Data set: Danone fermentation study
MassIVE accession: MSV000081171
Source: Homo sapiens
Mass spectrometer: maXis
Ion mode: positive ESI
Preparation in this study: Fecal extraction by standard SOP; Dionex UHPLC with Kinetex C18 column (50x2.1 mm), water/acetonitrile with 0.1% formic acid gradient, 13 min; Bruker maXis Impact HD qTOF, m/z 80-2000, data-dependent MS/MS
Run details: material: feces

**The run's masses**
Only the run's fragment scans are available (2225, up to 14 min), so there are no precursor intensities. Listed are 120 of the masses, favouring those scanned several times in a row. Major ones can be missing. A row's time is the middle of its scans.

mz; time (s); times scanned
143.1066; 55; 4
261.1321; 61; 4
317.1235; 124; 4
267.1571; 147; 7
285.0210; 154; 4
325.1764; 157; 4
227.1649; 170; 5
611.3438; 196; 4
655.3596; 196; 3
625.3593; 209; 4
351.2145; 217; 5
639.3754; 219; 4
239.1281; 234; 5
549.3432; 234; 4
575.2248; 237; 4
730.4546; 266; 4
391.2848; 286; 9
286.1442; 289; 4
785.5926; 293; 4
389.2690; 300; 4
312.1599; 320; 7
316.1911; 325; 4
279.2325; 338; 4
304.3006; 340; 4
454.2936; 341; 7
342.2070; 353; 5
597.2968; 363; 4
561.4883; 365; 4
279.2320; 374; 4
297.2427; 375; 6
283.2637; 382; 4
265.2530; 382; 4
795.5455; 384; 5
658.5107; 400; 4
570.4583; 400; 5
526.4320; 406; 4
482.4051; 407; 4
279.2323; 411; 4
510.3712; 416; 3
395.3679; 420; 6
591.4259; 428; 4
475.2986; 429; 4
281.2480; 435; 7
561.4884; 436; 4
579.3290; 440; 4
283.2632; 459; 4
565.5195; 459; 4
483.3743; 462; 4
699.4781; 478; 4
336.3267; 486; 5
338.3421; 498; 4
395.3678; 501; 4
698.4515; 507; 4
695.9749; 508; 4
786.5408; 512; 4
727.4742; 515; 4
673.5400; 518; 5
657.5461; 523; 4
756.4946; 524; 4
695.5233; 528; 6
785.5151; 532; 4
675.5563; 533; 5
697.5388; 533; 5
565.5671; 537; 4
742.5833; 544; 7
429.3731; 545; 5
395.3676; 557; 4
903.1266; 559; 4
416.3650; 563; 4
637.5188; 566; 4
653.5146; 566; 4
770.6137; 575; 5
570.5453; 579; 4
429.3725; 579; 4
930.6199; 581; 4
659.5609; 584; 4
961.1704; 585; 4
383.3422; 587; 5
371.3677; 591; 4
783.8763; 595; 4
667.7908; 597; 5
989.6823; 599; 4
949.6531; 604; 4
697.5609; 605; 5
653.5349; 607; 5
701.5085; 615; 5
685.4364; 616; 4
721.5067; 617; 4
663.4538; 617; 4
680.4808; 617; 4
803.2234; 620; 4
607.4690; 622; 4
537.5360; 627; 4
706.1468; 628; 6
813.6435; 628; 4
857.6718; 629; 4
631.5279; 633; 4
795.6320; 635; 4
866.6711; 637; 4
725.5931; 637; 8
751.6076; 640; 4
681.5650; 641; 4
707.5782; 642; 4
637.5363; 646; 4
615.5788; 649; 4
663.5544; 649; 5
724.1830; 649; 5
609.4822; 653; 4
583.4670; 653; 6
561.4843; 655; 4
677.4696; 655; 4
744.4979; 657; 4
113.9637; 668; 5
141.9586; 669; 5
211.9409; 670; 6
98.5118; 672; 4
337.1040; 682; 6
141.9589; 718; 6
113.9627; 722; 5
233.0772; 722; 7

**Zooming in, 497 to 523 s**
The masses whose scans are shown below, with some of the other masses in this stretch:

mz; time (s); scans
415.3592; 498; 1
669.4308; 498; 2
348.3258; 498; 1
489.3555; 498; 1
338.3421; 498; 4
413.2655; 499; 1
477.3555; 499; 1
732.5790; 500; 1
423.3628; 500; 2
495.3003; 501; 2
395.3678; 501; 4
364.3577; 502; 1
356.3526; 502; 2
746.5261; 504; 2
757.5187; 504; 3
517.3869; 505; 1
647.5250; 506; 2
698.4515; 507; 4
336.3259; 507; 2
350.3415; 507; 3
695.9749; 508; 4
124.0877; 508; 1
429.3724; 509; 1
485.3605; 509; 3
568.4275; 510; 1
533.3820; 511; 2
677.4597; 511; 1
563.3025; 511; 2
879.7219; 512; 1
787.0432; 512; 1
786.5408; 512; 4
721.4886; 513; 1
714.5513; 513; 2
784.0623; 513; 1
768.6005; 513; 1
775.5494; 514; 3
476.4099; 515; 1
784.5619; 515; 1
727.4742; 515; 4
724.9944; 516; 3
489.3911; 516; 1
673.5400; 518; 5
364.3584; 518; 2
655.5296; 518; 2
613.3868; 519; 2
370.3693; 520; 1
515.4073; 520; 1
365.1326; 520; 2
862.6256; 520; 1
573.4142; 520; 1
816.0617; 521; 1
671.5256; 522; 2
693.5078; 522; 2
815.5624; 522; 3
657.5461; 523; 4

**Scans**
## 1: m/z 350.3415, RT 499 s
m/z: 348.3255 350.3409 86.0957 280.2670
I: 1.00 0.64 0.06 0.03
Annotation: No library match. Formula candidates: C23H44NO+ 0.48.

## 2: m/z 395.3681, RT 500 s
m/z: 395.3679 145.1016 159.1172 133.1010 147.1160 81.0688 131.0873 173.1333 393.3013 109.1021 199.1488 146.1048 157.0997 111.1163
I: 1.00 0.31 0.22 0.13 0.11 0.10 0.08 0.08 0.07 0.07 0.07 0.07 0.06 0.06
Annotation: Tentative composition C29H47+. Class: Steroids and steroid derivatives.
Peaks: 109.1021 C8H13+ | 111.1163 C8H15+ | 133.1010 C10H13+ | 145.1016 C11H13+ | 159.1172 C12H15+ | 173.1333 C13H17+ | 199.1488 C15H19+ | 395.3679 precursor
Structure candidates, most likely first: Ikshusterol, CCC(CCC(C)C1CCC2C3C(O)C=C4CC(O)CCC4(C)C3CCC12C)C(C)C as [M+H-2H2O]+ (0.19) | Stigmast-4-ene-3,6-diol, CCC(CCC(C)C1CCC2C3CC(O)C4=CC(O)CCC4(C)C3CCC12C)C(C)C as [M+H-2H2O]+ (0.04) | CCC(CCC(C)C1CCC2C3C=CC4=CC=CCC4(C)C3CCC12C)C(C)C as [M+H]+ (0.04) | none of these (0.73)

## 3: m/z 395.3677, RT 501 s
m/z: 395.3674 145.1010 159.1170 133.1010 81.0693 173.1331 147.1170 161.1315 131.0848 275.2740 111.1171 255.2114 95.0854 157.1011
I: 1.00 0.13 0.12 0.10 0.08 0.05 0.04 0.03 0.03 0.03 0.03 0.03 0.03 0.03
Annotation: Tentative composition C29H47+. Class: Steroids and steroid derivatives.
Peaks: 81.0693 C6H9+ | 95.0854 C7H11+ | 111.1171 C8H15+ | 131.0848 C10H11+ | 133.1010 C10H13+ | 145.1010 C11H13+ | 147.1170 C11H15+ | 157.1011 C12H13+ | 159.1170 C12H15+ | 173.1331 C13H17+ | 255.2114 C19H27+ | 275.2740 C20H35+ | 395.3674 precursor
Structure candidates, most likely first: Ikshusterol, CCC(CCC(C)C1CCC2C3C(O)C=C4CC(O)CCC4(C)C3CCC12C)C(C)C as [M+H-2H2O]+ (0.19) | Stigmast-4-ene-3,6-diol, CCC(CCC(C)C1CCC2C3CC(O)C4=CC(O)CCC4(C)C3CCC12C)C(C)C as [M+H-2H2O]+ (0.04) | CCC(CCC(C)C1CCC2C3C=CC4=CC=CCC4(C)C3CCC12C)C(C)C as [M+H]+ (0.04) | none of these (0.73)

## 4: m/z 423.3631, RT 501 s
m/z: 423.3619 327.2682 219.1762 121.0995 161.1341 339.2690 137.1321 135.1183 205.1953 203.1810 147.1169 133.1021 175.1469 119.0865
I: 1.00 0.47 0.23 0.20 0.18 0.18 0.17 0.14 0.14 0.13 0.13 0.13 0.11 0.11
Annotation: Ion C30H47O+, likely [M+H]+ of C30H46O; structure open.
Peaks: 119.0865 C9H11+ | 133.1021 C10H13+ | 137.1321 C10H17+ | 147.1169 C11H15+ | 205.1953 C15H25+ | 327.2682 C23H35O+ loss of C7H12 | 339.2690 C24H35O+ loss of C6H12 | 423.3619 precursor

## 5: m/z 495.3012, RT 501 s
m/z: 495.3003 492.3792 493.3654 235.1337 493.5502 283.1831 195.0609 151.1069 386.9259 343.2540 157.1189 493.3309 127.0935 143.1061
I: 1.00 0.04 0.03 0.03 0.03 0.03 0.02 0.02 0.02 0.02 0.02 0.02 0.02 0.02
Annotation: Tentative composition C29H45NaO3P+. Another ion of the same compound would help confirm this.

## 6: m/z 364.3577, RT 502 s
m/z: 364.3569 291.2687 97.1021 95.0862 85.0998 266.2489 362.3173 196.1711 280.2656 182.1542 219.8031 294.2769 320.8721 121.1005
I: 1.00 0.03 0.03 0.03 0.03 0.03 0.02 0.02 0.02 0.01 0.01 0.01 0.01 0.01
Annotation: Tentative composition C24H46NO+.

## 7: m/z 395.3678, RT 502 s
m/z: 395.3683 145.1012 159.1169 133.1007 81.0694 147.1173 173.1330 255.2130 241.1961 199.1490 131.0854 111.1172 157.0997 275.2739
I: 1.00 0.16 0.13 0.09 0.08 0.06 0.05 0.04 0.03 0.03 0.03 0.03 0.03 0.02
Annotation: Tentative composition C29H47+. Class: Steroids and steroid derivatives.
Peaks: 81.0694 C6H9+ | 111.1172 C8H15+ | 131.0854 C10H11+ | 133.1007 C10H13+ | 145.1012 C11H13+ | 147.1173 C11H15+ | 159.1169 C12H15+ | 173.1330 C13H17+ | 199.1490 C15H19+ | 241.1961 C18H25+ | 275.2739 C20H35+ | 395.3683 precursor
Structure candidates, most likely first: Ikshusterol, CCC(CCC(C)C1CCC2C3C(O)C=C4CC(O)CCC4(C)C3CCC12C)C(C)C as [M+H-2H2O]+ (0.19) | Stigmast-4-ene-3,6-diol, CCC(CCC(C)C1CCC2C3CC(O)C4=CC(O)CCC4(C)C3CCC12C)C(C)C as [M+H-2H2O]+ (0.04) | CCC(CCC(C)C1CCC2C3C=CC4=CC=CCC4(C)C3CCC12C)C(C)C as [M+H]+ (0.04) | none of these (0.73)

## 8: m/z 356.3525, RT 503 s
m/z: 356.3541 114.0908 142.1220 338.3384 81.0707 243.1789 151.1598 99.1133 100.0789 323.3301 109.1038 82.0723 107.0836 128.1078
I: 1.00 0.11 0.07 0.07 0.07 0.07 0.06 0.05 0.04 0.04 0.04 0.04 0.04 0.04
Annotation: The ion is C22H46NO2+.

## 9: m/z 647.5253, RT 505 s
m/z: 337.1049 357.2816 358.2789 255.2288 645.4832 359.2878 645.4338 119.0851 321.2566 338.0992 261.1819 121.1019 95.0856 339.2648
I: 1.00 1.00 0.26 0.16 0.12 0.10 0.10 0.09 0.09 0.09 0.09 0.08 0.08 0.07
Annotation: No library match. No confident formula. Low-mass fragments fit 119.0851 C9H11+, 95.0856 C7H11+.

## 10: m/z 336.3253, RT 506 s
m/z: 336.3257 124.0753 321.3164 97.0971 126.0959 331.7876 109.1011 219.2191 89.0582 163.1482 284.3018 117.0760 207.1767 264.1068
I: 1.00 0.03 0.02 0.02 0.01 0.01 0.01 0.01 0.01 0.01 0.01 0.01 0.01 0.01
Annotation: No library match. No confident formula. Low-mass fragments fit 163.1482 C12H19+, 109.1011 C8H13+.

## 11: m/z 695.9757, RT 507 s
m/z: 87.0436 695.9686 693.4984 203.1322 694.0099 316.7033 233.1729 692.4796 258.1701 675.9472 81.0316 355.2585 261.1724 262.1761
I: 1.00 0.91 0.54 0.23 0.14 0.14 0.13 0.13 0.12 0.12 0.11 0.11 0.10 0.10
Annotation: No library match. No confident formula. Low-mass fragments fit 87.0436 C4H7O2+.

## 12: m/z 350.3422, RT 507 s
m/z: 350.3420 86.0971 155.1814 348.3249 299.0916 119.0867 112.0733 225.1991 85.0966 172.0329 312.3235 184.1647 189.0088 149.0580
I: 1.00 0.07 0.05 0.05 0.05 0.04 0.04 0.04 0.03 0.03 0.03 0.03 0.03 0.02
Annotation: Tentative composition C23H44NO+.

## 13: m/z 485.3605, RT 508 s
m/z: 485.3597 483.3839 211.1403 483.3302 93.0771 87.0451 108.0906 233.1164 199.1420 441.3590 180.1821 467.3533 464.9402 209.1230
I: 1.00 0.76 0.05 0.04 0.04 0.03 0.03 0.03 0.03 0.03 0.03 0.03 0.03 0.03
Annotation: Tentative composition C29H50NaO4+. Another ion of the same compound would help confirm this.

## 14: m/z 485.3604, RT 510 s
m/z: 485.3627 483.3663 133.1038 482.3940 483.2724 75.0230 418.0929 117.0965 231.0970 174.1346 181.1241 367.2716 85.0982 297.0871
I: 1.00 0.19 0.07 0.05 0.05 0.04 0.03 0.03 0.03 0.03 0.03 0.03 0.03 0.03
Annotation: Tentative composition C29H50NaO4+. Another ion of the same compound would help confirm this.

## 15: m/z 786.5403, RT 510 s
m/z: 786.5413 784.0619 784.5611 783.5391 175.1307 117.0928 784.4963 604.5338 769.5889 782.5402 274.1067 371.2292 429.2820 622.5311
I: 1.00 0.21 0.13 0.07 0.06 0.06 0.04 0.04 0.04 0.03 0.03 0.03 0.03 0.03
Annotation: Tentative composition C46H77NO7P+. A better scan would help confirm this.

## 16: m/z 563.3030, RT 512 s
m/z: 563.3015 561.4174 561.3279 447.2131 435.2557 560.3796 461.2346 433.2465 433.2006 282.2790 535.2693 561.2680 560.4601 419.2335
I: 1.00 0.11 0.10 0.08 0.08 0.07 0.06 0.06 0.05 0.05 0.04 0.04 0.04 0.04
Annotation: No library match. No confident formula.

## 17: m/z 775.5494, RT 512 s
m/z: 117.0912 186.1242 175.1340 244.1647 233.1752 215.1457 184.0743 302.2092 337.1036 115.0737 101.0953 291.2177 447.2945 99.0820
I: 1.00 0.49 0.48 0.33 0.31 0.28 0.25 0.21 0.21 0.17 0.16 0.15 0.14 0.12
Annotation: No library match. No confident formula. Low-mass fragments fit 117.0912 C6H13O2+.

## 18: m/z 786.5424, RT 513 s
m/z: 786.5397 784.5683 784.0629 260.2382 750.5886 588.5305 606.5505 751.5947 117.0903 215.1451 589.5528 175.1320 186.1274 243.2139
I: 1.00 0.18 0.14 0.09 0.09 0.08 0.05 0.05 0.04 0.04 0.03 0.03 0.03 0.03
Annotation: Tentative composition C46H77NO7P+. A better scan would help confirm this.

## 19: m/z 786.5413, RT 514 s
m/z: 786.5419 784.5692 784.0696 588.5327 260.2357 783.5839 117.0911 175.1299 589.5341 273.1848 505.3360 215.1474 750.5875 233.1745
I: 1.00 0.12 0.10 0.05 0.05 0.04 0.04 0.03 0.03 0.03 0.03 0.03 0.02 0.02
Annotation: Tentative composition C44H78NNaO7P+. Another ion of the same compound would help confirm this.

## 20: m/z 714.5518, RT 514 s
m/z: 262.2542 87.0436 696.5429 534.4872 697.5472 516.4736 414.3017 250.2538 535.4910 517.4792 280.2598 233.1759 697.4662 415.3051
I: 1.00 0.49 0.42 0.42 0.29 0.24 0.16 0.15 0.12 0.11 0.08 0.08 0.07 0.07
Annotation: The ion is C40H76NO9+. Class: Sphingolipids.
Peaks: 87.0436 C4H7O2+ | 233.1759 C12H25O4+ | 250.2538 C17H32N+ | 534.4872 C34H64NO3+ | 696.5429 C40H74NO8+ loss of H2O | 697.5472 C40H75NO8+•

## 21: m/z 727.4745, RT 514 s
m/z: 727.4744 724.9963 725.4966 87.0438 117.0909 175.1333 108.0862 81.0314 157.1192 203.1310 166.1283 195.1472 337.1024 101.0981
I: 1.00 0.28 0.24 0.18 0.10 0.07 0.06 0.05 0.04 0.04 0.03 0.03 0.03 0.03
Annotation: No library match. No confident formula. Low-mass fragments fit 117.0909 C6H13O2+, 87.0438 C4H7O2+.

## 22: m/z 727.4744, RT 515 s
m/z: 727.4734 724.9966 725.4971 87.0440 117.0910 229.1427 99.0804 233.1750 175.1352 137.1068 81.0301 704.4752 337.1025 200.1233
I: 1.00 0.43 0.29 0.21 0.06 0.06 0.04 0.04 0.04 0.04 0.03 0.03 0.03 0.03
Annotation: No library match. No confident formula. Low-mass fragments fit 117.0910 C6H13O2+, 99.0804 C6H11O+, 87.0440 C4H7O2+.

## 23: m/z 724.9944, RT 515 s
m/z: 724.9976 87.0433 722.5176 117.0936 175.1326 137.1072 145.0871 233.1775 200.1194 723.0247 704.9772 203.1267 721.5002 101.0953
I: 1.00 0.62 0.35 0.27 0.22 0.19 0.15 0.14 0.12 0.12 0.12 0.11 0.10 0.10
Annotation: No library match. No confident formula. Low-mass fragments fit 137.1072 C8H13N2+.

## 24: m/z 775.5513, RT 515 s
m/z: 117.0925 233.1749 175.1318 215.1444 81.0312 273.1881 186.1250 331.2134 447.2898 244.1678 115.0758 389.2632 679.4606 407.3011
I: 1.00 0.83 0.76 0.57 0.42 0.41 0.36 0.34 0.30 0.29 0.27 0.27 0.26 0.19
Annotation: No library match. No confident formula. Low-mass fragments fit 115.0758 C6H11O2+.

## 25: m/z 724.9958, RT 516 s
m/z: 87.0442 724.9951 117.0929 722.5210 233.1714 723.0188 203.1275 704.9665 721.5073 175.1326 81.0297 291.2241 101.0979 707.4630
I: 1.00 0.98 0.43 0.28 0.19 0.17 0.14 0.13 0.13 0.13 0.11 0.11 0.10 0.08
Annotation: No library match. No confident formula. Low-mass fragments fit 87.0442 C4H7O2+.

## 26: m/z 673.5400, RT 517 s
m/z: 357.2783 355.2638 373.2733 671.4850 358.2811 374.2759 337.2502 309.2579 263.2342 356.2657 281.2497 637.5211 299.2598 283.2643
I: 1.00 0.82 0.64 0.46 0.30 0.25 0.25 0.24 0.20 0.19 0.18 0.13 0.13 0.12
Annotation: Ion C42H73O6+, likely [M+H]+ of C42H72O6; structure open. Class: Steroids and steroid derivatives.
Peaks: 283.2643 C18H35O2+ | 309.2579 C23H33+ | 355.2638 C24H35O2+ | 357.2783 C24H37O2+ | 373.2733 C24H37O3+ | 637.5211 C42H69O4+ loss of 2 H2O

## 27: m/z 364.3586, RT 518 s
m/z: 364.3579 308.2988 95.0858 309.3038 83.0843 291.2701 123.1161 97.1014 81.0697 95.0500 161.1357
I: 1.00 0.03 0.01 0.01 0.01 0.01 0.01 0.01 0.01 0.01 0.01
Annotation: Tentative composition C24H46NO+. A better scan would help confirm this.

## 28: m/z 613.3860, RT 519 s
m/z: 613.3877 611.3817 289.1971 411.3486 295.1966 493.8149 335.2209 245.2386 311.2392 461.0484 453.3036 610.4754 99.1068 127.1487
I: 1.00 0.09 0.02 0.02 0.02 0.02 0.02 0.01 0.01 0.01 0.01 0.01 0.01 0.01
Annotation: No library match. No confident formula. Low-mass fragments fit 127.1487 C9H19+.

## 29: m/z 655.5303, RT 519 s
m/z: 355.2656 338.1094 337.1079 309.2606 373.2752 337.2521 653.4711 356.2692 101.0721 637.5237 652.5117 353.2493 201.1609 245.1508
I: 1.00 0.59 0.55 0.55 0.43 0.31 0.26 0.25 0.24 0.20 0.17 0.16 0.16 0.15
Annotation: Elutes with scan 26, and the two masses fit one molecule, C42H72O6, as [M+H]+ there and [M+H-H2O]+ here. That would make the ion C42H71O5+.

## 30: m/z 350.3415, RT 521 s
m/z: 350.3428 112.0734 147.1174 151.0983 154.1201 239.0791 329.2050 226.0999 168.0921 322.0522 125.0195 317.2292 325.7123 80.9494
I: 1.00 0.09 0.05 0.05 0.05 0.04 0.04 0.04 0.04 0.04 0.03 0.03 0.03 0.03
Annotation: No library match. No confident formula. Low-mass fragments fit 147.1174 C11H15+.

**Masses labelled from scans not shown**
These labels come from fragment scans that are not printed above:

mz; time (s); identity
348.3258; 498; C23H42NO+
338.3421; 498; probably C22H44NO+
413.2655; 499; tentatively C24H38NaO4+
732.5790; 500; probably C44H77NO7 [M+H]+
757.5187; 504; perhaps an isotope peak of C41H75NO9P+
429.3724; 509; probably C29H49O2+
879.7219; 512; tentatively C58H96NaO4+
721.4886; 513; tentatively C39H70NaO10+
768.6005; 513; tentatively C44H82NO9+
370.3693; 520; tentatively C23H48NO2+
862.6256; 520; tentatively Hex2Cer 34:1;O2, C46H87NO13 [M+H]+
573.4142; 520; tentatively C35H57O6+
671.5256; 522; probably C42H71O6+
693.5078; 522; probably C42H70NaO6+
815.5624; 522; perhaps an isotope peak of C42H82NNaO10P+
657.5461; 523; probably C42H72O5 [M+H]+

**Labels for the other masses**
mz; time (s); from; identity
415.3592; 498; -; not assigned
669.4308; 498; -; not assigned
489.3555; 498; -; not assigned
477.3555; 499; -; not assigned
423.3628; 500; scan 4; probably C30H46O [M+H]+
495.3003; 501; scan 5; tentatively C29H45NaO3P+
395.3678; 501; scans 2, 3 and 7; tentatively C29H47+
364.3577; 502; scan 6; tentatively C24H46NO+
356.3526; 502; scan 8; probably C22H46NO2+
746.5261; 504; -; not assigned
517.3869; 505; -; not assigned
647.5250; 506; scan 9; not assigned
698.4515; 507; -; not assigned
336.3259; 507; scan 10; not assigned
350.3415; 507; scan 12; tentatively C23H44NO+
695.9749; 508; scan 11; not assigned
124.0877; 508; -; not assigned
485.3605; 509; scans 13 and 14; tentatively C29H50NaO4+
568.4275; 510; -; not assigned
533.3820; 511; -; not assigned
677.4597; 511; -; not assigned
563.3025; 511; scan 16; not assigned
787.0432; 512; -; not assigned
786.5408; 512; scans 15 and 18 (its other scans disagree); tentatively C46H77NO7P+
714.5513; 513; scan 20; C40H76NO9+
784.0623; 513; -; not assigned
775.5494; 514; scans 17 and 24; not assigned
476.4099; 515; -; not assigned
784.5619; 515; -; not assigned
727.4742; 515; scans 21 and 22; not assigned
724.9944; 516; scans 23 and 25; not assigned
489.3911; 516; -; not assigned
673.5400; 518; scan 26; probably C42H72O6 [M+H]+
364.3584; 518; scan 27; tentatively C24H46NO+
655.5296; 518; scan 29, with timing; probably [M+H-H2O]+ of the molecule that gives 673.5400 (C42H72O6)
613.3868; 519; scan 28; not assigned
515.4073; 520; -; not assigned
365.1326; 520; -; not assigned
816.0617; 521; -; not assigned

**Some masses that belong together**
- At 518 s, 2 masses probably come from one molecule, C42H72O6: 673.5400 [M+H]+ and 655.5296 [M+H-H2O]+.